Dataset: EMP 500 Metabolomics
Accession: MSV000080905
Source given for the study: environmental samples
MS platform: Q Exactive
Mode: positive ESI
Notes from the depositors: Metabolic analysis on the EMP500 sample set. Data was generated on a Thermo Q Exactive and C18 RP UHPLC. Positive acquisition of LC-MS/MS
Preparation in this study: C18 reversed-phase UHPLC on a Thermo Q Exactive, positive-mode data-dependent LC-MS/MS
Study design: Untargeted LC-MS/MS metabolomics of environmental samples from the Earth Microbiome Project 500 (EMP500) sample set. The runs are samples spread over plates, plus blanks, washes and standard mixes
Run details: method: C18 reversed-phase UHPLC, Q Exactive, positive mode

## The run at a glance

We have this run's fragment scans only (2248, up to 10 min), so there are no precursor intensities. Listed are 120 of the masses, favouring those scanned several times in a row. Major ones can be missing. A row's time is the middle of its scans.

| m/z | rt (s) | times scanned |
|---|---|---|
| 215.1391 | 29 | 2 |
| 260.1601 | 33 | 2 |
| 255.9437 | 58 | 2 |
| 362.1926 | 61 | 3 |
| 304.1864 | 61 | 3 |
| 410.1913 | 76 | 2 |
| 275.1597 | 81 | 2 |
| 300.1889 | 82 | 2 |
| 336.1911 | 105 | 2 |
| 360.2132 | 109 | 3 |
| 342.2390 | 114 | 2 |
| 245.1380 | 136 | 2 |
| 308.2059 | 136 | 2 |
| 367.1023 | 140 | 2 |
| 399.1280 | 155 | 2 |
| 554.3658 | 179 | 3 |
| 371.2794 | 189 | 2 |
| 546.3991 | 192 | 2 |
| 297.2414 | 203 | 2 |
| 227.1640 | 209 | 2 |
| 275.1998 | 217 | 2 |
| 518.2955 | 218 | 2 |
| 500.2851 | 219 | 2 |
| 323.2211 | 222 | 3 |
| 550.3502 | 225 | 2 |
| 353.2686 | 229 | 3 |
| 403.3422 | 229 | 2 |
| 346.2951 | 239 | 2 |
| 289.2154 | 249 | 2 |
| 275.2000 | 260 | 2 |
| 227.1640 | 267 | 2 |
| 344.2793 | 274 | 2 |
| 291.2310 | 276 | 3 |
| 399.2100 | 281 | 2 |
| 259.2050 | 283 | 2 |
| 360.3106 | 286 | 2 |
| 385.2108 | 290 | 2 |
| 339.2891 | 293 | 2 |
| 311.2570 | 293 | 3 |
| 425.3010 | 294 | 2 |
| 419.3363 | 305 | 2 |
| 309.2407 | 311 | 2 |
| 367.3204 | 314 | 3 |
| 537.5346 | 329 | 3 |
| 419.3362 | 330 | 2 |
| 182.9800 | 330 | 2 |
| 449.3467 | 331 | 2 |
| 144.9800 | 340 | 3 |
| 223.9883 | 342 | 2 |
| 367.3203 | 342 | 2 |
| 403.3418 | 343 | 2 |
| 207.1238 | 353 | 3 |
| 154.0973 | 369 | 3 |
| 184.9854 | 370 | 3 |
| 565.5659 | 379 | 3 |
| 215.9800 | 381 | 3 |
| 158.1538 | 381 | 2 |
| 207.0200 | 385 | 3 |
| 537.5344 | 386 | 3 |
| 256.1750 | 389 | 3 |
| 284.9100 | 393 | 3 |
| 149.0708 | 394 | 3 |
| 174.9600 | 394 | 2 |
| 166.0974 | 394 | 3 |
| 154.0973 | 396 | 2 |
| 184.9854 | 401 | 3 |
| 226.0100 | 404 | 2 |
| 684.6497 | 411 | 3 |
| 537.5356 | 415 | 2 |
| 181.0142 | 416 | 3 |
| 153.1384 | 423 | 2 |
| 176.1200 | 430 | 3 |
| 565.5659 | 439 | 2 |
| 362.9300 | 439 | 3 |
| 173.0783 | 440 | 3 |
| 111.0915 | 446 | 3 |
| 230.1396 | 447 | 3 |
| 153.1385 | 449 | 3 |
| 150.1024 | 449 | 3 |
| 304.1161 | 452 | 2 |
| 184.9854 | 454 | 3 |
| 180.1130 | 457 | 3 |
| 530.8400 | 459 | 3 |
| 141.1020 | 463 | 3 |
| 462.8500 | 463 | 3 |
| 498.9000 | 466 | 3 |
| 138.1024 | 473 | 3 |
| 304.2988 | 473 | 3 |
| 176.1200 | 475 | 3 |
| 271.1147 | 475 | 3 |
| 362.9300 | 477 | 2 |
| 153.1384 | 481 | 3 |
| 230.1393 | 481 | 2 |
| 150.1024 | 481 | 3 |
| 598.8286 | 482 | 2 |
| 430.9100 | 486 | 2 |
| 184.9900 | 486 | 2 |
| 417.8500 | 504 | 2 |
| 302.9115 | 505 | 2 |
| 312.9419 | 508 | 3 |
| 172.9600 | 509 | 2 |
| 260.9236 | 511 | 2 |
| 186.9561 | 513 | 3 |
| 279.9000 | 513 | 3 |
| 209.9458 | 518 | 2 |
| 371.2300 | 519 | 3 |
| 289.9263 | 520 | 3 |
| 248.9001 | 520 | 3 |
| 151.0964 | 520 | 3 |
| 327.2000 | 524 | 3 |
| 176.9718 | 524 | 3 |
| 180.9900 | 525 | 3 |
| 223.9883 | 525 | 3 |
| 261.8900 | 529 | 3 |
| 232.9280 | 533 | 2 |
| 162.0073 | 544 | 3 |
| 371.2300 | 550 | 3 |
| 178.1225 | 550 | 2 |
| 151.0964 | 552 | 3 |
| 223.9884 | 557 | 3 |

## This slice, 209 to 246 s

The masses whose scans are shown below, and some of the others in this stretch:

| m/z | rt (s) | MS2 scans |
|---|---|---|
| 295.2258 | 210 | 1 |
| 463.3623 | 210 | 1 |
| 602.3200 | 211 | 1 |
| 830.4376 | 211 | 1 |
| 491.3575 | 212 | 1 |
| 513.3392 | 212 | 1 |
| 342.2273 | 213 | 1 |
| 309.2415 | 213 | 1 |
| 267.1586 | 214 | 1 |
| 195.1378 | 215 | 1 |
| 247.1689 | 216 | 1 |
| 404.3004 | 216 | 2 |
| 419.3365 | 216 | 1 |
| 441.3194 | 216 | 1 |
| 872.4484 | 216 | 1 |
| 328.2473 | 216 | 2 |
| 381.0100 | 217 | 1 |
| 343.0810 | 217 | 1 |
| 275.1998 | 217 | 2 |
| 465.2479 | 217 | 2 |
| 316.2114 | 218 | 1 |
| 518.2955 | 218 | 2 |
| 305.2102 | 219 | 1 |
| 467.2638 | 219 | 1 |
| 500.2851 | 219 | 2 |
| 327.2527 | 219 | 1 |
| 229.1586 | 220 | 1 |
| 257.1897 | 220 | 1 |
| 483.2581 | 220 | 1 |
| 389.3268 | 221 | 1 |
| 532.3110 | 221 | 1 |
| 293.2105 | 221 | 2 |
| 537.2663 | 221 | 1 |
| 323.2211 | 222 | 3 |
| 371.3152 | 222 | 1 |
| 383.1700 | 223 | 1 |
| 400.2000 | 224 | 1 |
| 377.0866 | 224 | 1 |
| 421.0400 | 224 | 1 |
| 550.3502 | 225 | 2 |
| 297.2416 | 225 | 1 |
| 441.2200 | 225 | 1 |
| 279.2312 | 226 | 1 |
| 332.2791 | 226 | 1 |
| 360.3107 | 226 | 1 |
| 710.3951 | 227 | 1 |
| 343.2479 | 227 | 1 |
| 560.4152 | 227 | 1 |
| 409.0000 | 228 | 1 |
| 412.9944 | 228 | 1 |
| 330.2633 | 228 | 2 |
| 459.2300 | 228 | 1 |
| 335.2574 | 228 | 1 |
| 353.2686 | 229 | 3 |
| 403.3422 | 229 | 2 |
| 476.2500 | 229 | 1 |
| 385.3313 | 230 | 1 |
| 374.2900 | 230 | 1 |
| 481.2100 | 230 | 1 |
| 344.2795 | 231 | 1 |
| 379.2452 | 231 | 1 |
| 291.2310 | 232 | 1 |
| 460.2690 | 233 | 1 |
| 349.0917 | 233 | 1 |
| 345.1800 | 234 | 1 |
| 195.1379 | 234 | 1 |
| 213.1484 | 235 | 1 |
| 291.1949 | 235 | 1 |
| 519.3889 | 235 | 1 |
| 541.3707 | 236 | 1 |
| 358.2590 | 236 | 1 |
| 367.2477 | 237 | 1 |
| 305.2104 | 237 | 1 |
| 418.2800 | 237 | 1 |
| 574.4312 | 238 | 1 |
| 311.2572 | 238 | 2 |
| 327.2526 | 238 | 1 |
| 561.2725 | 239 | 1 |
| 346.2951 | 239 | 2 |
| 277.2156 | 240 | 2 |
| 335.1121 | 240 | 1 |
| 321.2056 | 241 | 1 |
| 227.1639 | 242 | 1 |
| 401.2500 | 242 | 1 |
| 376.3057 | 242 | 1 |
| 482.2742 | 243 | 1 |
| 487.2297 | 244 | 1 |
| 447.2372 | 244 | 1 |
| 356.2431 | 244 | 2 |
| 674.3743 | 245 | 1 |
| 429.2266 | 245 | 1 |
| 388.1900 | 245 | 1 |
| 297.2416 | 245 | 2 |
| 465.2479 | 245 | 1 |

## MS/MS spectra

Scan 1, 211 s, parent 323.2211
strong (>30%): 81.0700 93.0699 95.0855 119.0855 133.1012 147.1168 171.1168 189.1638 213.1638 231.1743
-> The ion is C19H31O4+.
Annotated peaks:
- 81.0700 C6H9+
- 93.0699 C7H9+
- 95.0855 C7H11+
- 119.0855 C9H11+
- 133.1012 C10H13+
- 147.1168 C11H15+
- 171.1168 C13H15+
- 189.1638 C14H21+
- 213.1638 C16H21+
- 231.1743 C16H23O+ loss of C3H8O3

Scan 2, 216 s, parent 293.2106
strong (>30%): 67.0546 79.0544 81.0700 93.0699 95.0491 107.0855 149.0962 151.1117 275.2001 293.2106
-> The ion is C18H29O3+. Class: Fatty Acyls.
Annotated peaks:
- 67.0546 C5H7+
- 79.0544 C6H7+
- 81.0700 C6H9+
- 93.0699 C7H9+
- 95.0491 C6H7O+
- 107.0855 C8H11+
- 149.0962 C10H13O+
- 151.1117 C10H15O+
- 275.2001 C18H27O2+ loss of H2O
- 293.2106 C18H29O3+ (precursor)

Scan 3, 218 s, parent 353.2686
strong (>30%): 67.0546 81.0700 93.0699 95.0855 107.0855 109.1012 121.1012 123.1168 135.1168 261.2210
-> The ion is C21H37O4+. Class: Fatty Acyls.
Annotated peaks:
- 67.0546 C5H7+
- 81.0700 C6H9+
- 93.0699 C7H9+
- 95.0855 C7H11+
- 107.0855 C8H11+
- 109.1012 C8H13+
- 121.1012 C9H13+
- 123.1168 C9H15+
- 135.1168 C10H15+
- 261.2210 C18H29O+ loss of C3H8O3

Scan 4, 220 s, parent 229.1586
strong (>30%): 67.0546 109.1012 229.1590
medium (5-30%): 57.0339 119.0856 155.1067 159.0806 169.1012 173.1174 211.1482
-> The ion is C16H21O+.
Annotated peaks:
- 57.0339 C3H5O+
- 67.0546 C5H7+
- 109.1012 C8H13+
- 119.0856 C9H11+
- 159.0806 C11H11O+ loss of C5H10
- 169.1012 C13H13+ loss of C3H8O
- 211.1482 C16H19+ loss of H2O
- 229.1590 C16H21O+ (precursor)

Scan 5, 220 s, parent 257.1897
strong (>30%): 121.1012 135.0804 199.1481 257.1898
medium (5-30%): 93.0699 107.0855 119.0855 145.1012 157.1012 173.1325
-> The ion is C18H25O+. Class: Prenol lipids.
Annotated peaks:
- 93.0699 C7H9+
- 107.0855 C8H11+
- 119.0855 C9H11+
- 121.1012 C9H13+
- 135.0804 C9H11O+
- 145.1012 C11H13+
- 157.1012 C12H13+
- 173.1325 C13H17+ loss of C5H8O
- 199.1481 C15H19+ loss of C3H6O
- 257.1898 C18H25O+ (precursor)

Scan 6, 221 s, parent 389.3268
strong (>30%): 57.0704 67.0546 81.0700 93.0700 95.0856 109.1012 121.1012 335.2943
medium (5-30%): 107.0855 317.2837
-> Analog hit: 13,14-dihydro Prostaglandin F1-alpha | CCCCCC(O)CCC1C(O)CC(O)C1CCCCCCC(=O)O | [M+H]+ | delta +30.0470 | +C2H6. Likely C22H44O5, observed as [M+H]+. Treat the relationship as a lead only.
Annotated peaks:
- 67.0546 C5H7+
- 81.0700 C6H9+
- 93.0700 C7H9+
- 95.0856 C7H11+
- 107.0855 C8H11+
- 109.1012 C8H13+
- 121.1012 C9H13+
- 317.2837 C22H37O+
- 335.2943 C22H39O2+ loss of 3 H2O

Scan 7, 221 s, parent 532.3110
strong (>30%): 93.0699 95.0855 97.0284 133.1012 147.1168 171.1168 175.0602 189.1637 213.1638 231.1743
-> Ion C26H46NO10+, likely [M+NH4]+ of C26H42O10; structure open.
Annotated peaks:
- 93.0699 C7H9+
- 95.0855 C7H11+
- 97.0284 C5H5O2+
- 133.1012 C10H13+
- 147.1168 C11H15+
- 171.1168 C13H15+
- 175.0602 C7H11O5+
- 189.1637 C14H21+
- 213.1638 C16H21+
- 231.1743 C16H23O+

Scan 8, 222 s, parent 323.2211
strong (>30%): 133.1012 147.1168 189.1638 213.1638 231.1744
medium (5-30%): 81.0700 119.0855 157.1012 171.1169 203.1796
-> The ion is C19H31O4+.
Annotated peaks:
- 81.0700 C6H9+
- 119.0855 C9H11+
- 133.1012 C10H13+
- 147.1168 C11H15+
- 157.1012 C12H13+
- 171.1169 C13H15+
- 189.1638 C14H21+
- 203.1796 C15H23+
- 213.1638 C16H21+
- 231.1744 C16H23O+ loss of C3H8O3

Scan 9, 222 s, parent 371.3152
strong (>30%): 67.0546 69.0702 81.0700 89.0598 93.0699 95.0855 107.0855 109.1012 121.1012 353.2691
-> Ion C22H43O4+, likely [M+H]+ of C22H42O4; structure open.
Annotated peaks:
- 67.0546 C5H7+
- 69.0702 C5H9+
- 81.0700 C6H9+
- 93.0699 C7H9+
- 95.0855 C7H11+
- 107.0855 C8H11+
- 109.1012 C8H13+
- 121.1012 C9H13+

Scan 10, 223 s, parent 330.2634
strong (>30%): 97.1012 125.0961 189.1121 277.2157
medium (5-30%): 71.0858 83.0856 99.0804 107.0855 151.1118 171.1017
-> The ion is C18H36NO4+. Class: Fatty Acyls.
Annotated peaks:
- 71.0858 C5H11+
- 83.0856 C6H11+
- 97.1012 C7H13+
- 99.0804 C6H11O+
- 107.0855 C8H11+
- 125.0961 C8H13O+
- 151.1118 C10H15O+
- 171.1017 C9H15O3+
- 189.1121 C9H17O4+
- 277.2157 C18H29O2+ loss of 2 H2O + NH3

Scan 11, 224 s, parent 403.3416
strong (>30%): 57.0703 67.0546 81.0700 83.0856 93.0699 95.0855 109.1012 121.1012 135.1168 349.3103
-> Ion C23H47O5+, likely [M+H]+ of C23H46O5; structure open. Class: Fatty Acyls.
Annotated peaks:
- 57.0703 C4H9+
- 67.0546 C5H7+
- 81.0700 C6H9+
- 83.0856 C6H11+
- 93.0699 C7H9+
- 95.0855 C7H11+
- 109.1012 C8H13+
- 121.1012 C9H13+
- 135.1168 C10H15+
- 349.3103 C23H41O2+ loss of 3 H2O

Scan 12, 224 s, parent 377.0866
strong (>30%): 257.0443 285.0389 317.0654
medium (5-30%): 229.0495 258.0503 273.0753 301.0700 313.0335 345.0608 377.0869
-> Ion C18H17O9+, likely [M+H]+ of C18H16O9; structure open.
Annotated peaks:
- 229.0495 C13H9O4+
- 257.0443 C14H9O5+
- 273.0753 C15H13O5+
- 285.0389 C15H9O6+ loss of C3H8O3
- 301.0700 C16H13O6+ loss of C2H4O3
- 313.0335 C16H9O7+
- 317.0654 C16H13O7+ loss of C2H4O2
- 345.0608 C17H13O8+ loss of CH4O
- 377.0869 C18H17O9+ (precursor)

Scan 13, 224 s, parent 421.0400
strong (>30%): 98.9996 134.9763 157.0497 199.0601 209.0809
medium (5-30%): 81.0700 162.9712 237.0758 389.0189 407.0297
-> By mass alone: 81.0700 C6H9+. No formula scored well. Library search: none.

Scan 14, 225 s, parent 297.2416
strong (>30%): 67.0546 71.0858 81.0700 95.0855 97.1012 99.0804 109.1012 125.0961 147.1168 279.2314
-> The ion is C18H33O3+.
Annotated peaks:
- 67.0546 C5H7+
- 71.0858 C5H11+
- 81.0700 C6H9+
- 95.0855 C7H11+
- 97.1012 C7H13+
- 99.0804 C6H11O+
- 109.1012 C8H13+
- 125.0961 C8H13O+
- 147.1168 C11H15+
- 279.2314 C18H31O2+ loss of H2O

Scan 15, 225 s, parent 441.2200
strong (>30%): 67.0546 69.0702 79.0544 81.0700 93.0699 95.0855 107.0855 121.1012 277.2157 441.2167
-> By mass alone: 121.1012 C9H13+, 107.0855 C8H11+, 95.0855 C7H11+, 93.0699 C7H9+, 81.0700 C6H9+, 79.0544 C6H7+, 69.0702 C5H9+, 67.0546 C5H7+. No formula scored well. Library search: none.

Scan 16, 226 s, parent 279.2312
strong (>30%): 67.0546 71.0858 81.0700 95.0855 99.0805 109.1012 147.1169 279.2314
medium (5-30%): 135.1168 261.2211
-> The ion is C18H31O2+. Class: Fatty Acyls. May be an in-source fragment.
Annotated peaks:
- 67.0546 C5H7+
- 71.0858 C5H11+
- 81.0700 C6H9+
- 95.0855 C7H11+
- 99.0805 C6H11O+
- 109.1012 C8H13+
- 135.1168 C10H15+
- 147.1169 C11H15+
- 261.2211 C18H29O+ loss of H2O
- 279.2314 C18H31O2+ (precursor)

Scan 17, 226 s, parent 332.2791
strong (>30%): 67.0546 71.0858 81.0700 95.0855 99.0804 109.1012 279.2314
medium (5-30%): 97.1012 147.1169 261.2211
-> Ion C18H38NO4+, likely [M+NH4]+ of C18H34O4; structure open.
Annotated peaks:
- 67.0546 C5H7+
- 71.0858 C5H11+
- 81.0700 C6H9+
- 95.0855 C7H11+
- 97.1012 C7H13+
- 99.0804 C6H11O+
- 109.1012 C8H13+
- 147.1169 C11H15+
- 261.2211 C18H29O+
- 279.2314 C18H31O2+ loss of 2 H2O + NH3

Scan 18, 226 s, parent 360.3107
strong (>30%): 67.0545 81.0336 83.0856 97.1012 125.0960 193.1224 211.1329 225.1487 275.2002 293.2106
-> Ion C20H42NO4+, likely [M+NH4]+ of C20H38O4; structure open. A better scan would help confirm this.
Annotated peaks:
- 67.0545 C5H7+
- 81.0336 C5H5O+
- 83.0856 C6H11+
- 97.1012 C7H13+
- 125.0960 C8H13O+
- 193.1224 C12H17O2+

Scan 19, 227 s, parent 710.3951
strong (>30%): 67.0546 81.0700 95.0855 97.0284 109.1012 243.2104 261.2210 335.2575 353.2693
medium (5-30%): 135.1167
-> Formula candidates: C33H60NO15+ 0.72. If right, neutral C33H56O15, [M+NH4]+. If C33H60NO15+: fragment formulas: 353.2693 C21H37O4+, 335.2575 C21H35O3+, 261.2210 C18H29O+, 243.2104 C18H27+, 135.1167 C10H15+, 109.1012 C8H13+, 97.0284 C5H5O2+, 95.0855 C7H11+, 81.0700 C6H9+, 67.0546 C5H7+. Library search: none.

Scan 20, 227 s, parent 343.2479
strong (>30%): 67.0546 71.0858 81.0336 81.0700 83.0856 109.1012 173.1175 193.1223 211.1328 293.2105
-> The ion is C19H35O5+. Class: Fatty Acyls.
Annotated peaks:
- 67.0546 C5H7+
- 71.0858 C5H11+
- 81.0336 C5H5O+
- 81.0700 C6H9+
- 83.0856 C6H11+
- 109.1012 C8H13+
- 173.1175 C9H17O3+
- 211.1328 C12H19O3+
- 293.2105 C18H29O3+

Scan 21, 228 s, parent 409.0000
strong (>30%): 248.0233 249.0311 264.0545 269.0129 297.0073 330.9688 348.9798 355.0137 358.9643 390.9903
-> Precursor loses H2O to 390.9903, C2H4O2 to 348.9798. Formula candidates: C14H16ClO8P2+ 0.28; C20H12Cl2NaO4+ 0.13. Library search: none.

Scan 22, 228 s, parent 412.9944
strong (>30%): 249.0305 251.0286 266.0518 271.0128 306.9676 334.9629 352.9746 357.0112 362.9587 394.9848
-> Precursor loses H2O to 394.9848, C2H4O2 to 352.9746. No formula scored well. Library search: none.

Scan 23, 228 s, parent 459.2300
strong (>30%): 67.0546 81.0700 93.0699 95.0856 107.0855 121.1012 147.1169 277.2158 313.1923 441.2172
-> By mass alone: 147.1169 C11H15+, 121.1012 C9H13+, 107.0855 C8H11+, 95.0856 C7H11+, 93.0699 C7H9+, 81.0700 C6H9+, 67.0546 C5H7+. Formula candidates: C26H36O5P+ 0.12. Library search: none.

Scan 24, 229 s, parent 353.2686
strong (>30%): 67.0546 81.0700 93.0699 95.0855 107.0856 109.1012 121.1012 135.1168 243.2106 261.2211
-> The ion is C21H37O4+. Class: Fatty Acyls.
Annotated peaks:
- 67.0546 C5H7+
- 81.0700 C6H9+
- 93.0699 C7H9+
- 95.0855 C7H11+
- 107.0856 C8H11+
- 109.1012 C8H13+
- 121.1012 C9H13+
- 135.1168 C10H15+
- 243.2106 C18H27+
- 261.2211 C18H29O+ loss of C3H8O3

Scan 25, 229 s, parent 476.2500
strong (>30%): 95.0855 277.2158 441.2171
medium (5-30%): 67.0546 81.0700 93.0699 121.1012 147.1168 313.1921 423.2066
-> By mass alone: 147.1168 C11H15+, 121.1012 C9H13+, 95.0855 C7H11+, 93.0699 C7H9+, 81.0700 C6H9+, 67.0546 C5H7+. No formula scored well. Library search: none.

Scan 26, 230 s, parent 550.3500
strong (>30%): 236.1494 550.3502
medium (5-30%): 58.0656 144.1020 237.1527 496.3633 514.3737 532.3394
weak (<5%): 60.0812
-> By mass alone: 144.1020 C7H14NO2+, 58.0656 C3H8N+. No formula scored well. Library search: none.

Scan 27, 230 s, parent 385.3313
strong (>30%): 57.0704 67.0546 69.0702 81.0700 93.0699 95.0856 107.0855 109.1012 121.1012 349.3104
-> Comes out with scan 11, and the two masses fit one molecule, C23H46O5, as [M+H]+ there and [M+H-H2O]+ here. So this ion is probably C23H45O4+.
Annotated peaks:
- 57.0704 C4H9+
- 67.0546 C5H7+
- 69.0702 C5H9+
- 81.0700 C6H9+
- 93.0699 C7H9+
- 95.0856 C7H11+
- 107.0855 C8H11+
- 109.1012 C8H13+
- 121.1012 C9H13+

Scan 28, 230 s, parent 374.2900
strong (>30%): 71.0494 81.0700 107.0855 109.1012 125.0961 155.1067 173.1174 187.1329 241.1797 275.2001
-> Ion C20H40NO5+, likely [M+NH4]+ of C20H36O5; structure open.
Annotated peaks:
- 71.0494 C4H7O+
- 81.0700 C6H9+
- 107.0855 C8H11+
- 109.1012 C8H13+
- 125.0961 C8H13O+
- 155.1067 C9H15O2+
- 173.1174 C9H17O3+
- 187.1329 C10H19O3+
- 241.1797 C14H25O3+
- 275.2001 C18H27O2+

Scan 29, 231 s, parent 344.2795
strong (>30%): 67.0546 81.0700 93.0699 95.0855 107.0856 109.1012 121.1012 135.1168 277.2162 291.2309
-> Ion C19H38NO4+, likely [M+NH4]+ of C19H34O4; structure open.
Annotated peaks:
- 67.0546 C5H7+
- 81.0700 C6H9+
- 93.0699 C7H9+
- 95.0855 C7H11+
- 107.0856 C8H11+
- 109.1012 C8H13+
- 121.1012 C9H13+
- 135.1168 C10H15+
- 277.2162 C18H29O2+
- 291.2309 C19H31O2+ loss of 2 H2O + NH3

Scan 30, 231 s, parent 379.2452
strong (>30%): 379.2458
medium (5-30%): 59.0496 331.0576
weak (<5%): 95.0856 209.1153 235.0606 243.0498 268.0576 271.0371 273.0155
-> Elutes with scan 28, and the two masses fit one molecule, C20H36O5, as [M+NH4]+ there and [M+Na]+ here. Without that clue: Tentative composition C22H35O5+. A better scan would help confirm this.

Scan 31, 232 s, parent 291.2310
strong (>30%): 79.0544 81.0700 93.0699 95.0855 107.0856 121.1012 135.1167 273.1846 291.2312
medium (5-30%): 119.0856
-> Elutes with scan 29, and the two masses fit one molecule, C19H34O4, as [M+NH4]+ there and [M+H-2H2O]+ here. The ion is then C19H31O2+.
Annotated peaks:
- 79.0544 C6H7+
- 81.0700 C6H9+
- 93.0699 C7H9+
- 95.0855 C7H11+
- 107.0856 C8H11+
- 119.0856 C9H11+
- 121.1012 C9H13+
- 135.1167 C10H15+
- 291.2312 C19H31O2+ (precursor)

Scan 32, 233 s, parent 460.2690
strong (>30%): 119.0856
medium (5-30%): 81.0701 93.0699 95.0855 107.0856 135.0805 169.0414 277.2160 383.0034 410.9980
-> Tentative composition C26H38NO6+. A better scan would help confirm this.
Annotated peaks:
- 81.0701 C6H9+
- 93.0699 C7H9+
- 95.0855 C7H11+
- 107.0856 C8H11+
- 119.0856 C9H11+
- 135.0805 C9H11O+
- 277.2160 C18H29O2+

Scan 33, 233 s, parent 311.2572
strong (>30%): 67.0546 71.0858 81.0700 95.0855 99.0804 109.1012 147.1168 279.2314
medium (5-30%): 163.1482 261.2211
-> Tentatively the lipid FA 18:2;O methyl ester (C19H34O3, [M+H]+).
Annotated peaks:
- 67.0546 C5H7+
- 71.0858 C5H11+
- 81.0700 C6H9+
- 95.0855 C7H11+
- 99.0804 C6H11O+
- 109.1012 C8H13+
- 147.1168 C11H15+
- 163.1482 C12H19+
- 261.2211 C18H29O+
- 279.2314 C18H31O2+ loss of CH4O

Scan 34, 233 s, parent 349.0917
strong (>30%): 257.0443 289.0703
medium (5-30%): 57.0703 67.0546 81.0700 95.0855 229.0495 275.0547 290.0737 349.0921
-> Tentative composition C17H17O8+.
Annotated peaks:
- 57.0703 C4H9+
- 67.0546 C5H7+
- 81.0700 C6H9+
- 95.0855 C7H11+
- 229.0495 C13H9O4+
- 257.0443 C14H9O5+ loss of C3H8O3
- 275.0547 C14H11O6+ loss of C3H6O2
- 289.0703 C15H13O6+ loss of C2H4O2
- 349.0921 C17H17O8+ (precursor)

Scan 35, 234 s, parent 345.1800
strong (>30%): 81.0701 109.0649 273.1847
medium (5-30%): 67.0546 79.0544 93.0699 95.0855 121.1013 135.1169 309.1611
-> Tentative composition C19H25N2O4+. This spectrum alone may not be enough to confirm it.
Annotated peaks:
- 67.0546 C5H7+
- 79.0544 C6H7+
- 81.0701 C6H9+
- 93.0699 C7H9+
- 95.0855 C7H11+
- 109.0649 C7H9O+
- 121.1013 C9H13+
- 135.1169 C10H15+
- 273.1847 C18H25O2+ loss of CN2O2
- 309.1611 C19H21N2O2+ loss of 2 H2O

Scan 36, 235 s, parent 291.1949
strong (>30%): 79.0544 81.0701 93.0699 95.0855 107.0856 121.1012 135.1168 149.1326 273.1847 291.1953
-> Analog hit: FA 18:3;O | [M+H-H2O]+ | delta +13.9793 | +O -H2. That gives C18H27O3+. Suggests CH2 oxidized to a carbonyl. The scaffold is a hypothesis.
Annotated peaks:
- 79.0544 C6H7+
- 81.0701 C6H9+
- 93.0699 C7H9+
- 95.0855 C7H11+
- 107.0856 C8H11+
- 121.1012 C9H13+
- 135.1168 C10H15+
- 149.1326 C11H17+
- 273.1847 C18H25O2+ loss of H2O
- 291.1953 C18H27O3+ (precursor)

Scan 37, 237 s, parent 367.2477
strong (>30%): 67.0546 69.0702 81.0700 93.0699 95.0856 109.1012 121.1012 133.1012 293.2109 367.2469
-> The ion is C21H35O5+.
Annotated peaks:
- 67.0546 C5H7+
- 69.0702 C5H9+
- 81.0700 C6H9+
- 93.0699 C7H9+
- 95.0856 C7H11+
- 109.1012 C8H13+
- 121.1012 C9H13+
- 133.1012 C10H13+
- 293.2109 C18H29O3+ loss of C3H6O2
- 367.2469 C21H35O5+ (precursor)

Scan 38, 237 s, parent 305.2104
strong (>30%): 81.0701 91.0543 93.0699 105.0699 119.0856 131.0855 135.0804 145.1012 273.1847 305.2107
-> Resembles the [M+H-H2O]+ spectrum of FA 18:3;O2 (m/z 293.2111); the precursor differs by +C. That gives C19H29O3+. The link is tentative.
Annotated peaks:
- 81.0701 C6H9+
- 91.0543 C7H7+
- 93.0699 C7H9+
- 105.0699 C8H9+
- 119.0856 C9H11+
- 131.0855 C10H11+
- 135.0804 C9H11O+
- 145.1012 C11H13+
- 305.2107 C19H29O3+ (precursor)

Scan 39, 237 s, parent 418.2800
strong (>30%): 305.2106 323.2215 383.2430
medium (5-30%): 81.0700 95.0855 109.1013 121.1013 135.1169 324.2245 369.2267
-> Ion C21H40NO7+; neutral C21H36O7, RDBE 4; structure open.
Annotated peaks:
- 81.0700 C6H9+
- 95.0855 C7H11+
- 109.1013 C8H13+
- 121.1013 C9H13+
- 135.1169 C10H15+
- 305.2106 C19H29O3+
- 323.2215 C19H31O4+
- 369.2267 C20H33O6+
- 383.2430 C21H35O6+ loss of H2O + NH3

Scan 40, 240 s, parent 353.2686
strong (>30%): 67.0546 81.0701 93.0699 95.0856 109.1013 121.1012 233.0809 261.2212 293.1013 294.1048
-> The ion is C21H37O4+. Class: Fatty Acyls.
Annotated peaks:
- 67.0546 C5H7+
- 81.0701 C6H9+
- 93.0699 C7H9+
- 95.0856 C7H11+
- 109.1013 C8H13+
- 121.1012 C9H13+
- 261.2212 C18H29O+ loss of C3H8O3

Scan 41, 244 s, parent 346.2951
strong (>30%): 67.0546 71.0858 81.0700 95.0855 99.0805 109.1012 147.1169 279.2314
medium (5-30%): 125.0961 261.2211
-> Tentatively the lipid FA 19:1;O2 (C19H36O4, [M+NH4]+).
Annotated peaks:
- 67.0546 C5H7+
- 71.0858 C5H11+
- 81.0700 C6H9+
- 95.0855 C7H11+
- 99.0805 C6H11O+
- 109.1012 C8H13+
- 125.0961 C8H13O+
- 147.1169 C11H15+
- 261.2211 C18H29O+
- 279.2314 C18H31O2+

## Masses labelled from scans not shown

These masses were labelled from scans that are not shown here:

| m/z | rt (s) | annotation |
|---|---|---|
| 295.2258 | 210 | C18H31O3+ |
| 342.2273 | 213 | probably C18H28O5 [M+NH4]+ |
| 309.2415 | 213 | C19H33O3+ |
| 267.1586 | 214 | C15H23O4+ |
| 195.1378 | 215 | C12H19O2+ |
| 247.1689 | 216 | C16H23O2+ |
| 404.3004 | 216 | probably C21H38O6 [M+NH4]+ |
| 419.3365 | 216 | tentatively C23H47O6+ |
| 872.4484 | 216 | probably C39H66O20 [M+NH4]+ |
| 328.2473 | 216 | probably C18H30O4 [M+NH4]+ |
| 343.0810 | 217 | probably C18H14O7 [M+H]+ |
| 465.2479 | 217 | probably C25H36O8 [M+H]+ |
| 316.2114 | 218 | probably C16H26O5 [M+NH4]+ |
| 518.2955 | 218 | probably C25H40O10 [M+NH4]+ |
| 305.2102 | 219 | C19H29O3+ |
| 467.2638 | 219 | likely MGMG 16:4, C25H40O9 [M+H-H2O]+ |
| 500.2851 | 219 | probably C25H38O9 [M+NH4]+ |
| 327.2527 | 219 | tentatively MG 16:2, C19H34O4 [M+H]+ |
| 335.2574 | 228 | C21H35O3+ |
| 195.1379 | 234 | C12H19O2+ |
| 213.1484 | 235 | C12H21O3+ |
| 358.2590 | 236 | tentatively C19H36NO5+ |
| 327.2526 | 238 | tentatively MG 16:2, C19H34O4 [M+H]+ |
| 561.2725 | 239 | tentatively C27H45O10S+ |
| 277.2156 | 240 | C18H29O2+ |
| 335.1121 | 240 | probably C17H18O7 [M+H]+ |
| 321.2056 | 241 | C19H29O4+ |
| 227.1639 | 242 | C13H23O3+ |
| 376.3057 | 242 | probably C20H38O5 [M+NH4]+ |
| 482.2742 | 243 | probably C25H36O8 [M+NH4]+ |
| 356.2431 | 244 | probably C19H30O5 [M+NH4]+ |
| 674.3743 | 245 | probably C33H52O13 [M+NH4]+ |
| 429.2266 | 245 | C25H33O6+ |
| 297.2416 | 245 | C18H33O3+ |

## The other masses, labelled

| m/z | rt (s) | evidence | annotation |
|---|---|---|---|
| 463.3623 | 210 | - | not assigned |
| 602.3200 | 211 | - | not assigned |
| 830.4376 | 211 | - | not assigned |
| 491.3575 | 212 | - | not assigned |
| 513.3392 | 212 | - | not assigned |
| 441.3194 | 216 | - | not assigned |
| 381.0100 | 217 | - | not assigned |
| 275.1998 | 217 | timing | probably [M+H-2H2O]+ of the molecule that gives 328.2473 (C18H30O4) |
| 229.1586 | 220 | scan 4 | C16H21O+ |
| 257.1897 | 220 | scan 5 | C18H25O+ |
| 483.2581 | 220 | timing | probably [M+H-H2O]+ of the molecule that gives 518.2955 (C25H40O10) |
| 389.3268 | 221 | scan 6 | probably C22H44O5 [M+H]+ |
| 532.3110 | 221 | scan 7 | probably C26H42O10 [M+NH4]+ |
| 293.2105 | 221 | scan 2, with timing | probably [M+H-H2O]+ of the molecule that gives 328.2473 (C18H30O4) |
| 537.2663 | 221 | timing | probably [M+Na]+ of the molecule that gives 532.3110 (C26H42O10) |
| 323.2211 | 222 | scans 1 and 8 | C19H31O4+ |
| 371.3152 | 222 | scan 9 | probably C22H42O4 [M+H]+ |
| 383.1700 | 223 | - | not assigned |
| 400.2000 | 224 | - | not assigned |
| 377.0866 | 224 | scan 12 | probably C18H16O9 [M+H]+ |
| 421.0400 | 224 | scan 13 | not assigned |
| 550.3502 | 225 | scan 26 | not assigned |
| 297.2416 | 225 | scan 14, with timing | probably [M+H-H2O]+ of the molecule that gives 332.2791 (C18H34O4) |
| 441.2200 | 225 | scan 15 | not assigned |
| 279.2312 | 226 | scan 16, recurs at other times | C18H31O2+ (perhaps background, or a peak's tail) |
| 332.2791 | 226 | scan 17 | probably C18H34O4 [M+NH4]+ |
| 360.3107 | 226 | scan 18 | probably C20H38O4 [M+NH4]+ |
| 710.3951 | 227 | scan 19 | not assigned |
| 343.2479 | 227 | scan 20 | C19H35O5+ |
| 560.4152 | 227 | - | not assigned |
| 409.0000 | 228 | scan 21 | not assigned |
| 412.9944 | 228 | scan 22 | not assigned |
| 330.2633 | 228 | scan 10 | C18H36NO4+ |
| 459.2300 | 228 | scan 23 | not assigned |
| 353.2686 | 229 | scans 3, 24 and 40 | C21H37O4+ |
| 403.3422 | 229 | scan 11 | probably C23H46O5 [M+H]+ |
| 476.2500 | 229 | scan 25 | not assigned |
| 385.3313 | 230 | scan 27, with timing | probably [M+H-H2O]+ of the molecule that gives 403.3422 (C23H46O5) |
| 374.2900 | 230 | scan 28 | probably C20H36O5 [M+NH4]+ |
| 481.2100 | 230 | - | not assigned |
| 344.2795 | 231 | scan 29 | probably C19H34O4 [M+NH4]+ |
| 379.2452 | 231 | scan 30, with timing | tentatively C22H35O5+, though it may just be [M+Na]+ of the molecule that gives 374.2900 (C20H36O5) |
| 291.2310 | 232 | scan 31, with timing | probably [M+H-2H2O]+ of the molecule that gives 344.2795 (C19H34O4) |
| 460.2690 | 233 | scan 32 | tentatively C26H38NO6+ |
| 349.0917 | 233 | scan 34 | tentatively C17H17O8+ |
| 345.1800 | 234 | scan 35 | tentatively C19H25N2O4+ |
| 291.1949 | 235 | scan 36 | C18H27O3+ |
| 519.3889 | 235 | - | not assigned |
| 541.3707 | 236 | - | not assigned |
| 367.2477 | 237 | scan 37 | C21H35O5+ |
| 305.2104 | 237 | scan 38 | C19H29O3+ |
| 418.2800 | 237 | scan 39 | C21H40NO7+ |
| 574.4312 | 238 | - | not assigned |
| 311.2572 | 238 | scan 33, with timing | tentatively FA 18:2;O methyl ester, C19H34O3 [M+H]+, though it may just be [M+H-H2O]+ of the molecule that gives 346.2951 (tentatively FA 19:1;O2) |
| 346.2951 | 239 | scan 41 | tentatively FA 19:1;O2, C19H36O4 [M+NH4]+ |
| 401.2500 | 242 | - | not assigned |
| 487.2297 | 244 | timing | probably [M+Na]+ of the molecule that gives 482.2742 (C25H36O8) |
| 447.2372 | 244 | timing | probably [M+H-H2O]+ of the molecule that gives 482.2742 (C25H36O8) |
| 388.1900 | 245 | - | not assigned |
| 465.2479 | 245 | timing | probably [M+H]+ of the molecule that gives 482.2742 (C25H36O8) |

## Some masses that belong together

- At 216 s, 3 masses probably come from one molecule, C18H30O4: 328.2473 [M+NH4]+, 293.2105 [M+H-H2O]+ and 275.1998 [M+H-2H2O]+.
- At 218 s, 2 masses probably come from one molecule, C25H40O10: 518.2955 [M+NH4]+ and 483.2581 [M+H-H2O]+.
- At 221 s, 2 masses probably come from one molecule, C26H42O10: 532.3110 [M+NH4]+ and 537.2663 [M+Na]+.
- At 226 s, 2 masses probably come from one molecule, C18H34O4: 332.2791 [M+NH4]+ and 297.2416 [M+H-H2O]+.
- At 229 s, 2 masses probably come from one molecule, C23H46O5: 403.3422 [M+H]+ and 385.3313 [M+H-H2O]+.
- At 231 s, 2 masses probably come from one molecule, C19H34O4: 344.2795 [M+NH4]+ and 291.2310 [M+H-2H2O]+.
- At 243 s, 4 masses probably come from one molecule, C25H36O8: 482.2742 [M+NH4]+, 465.2479 [M+H]+, 487.2297 [M+Na]+ and 447.2372 [M+H-H2O]+.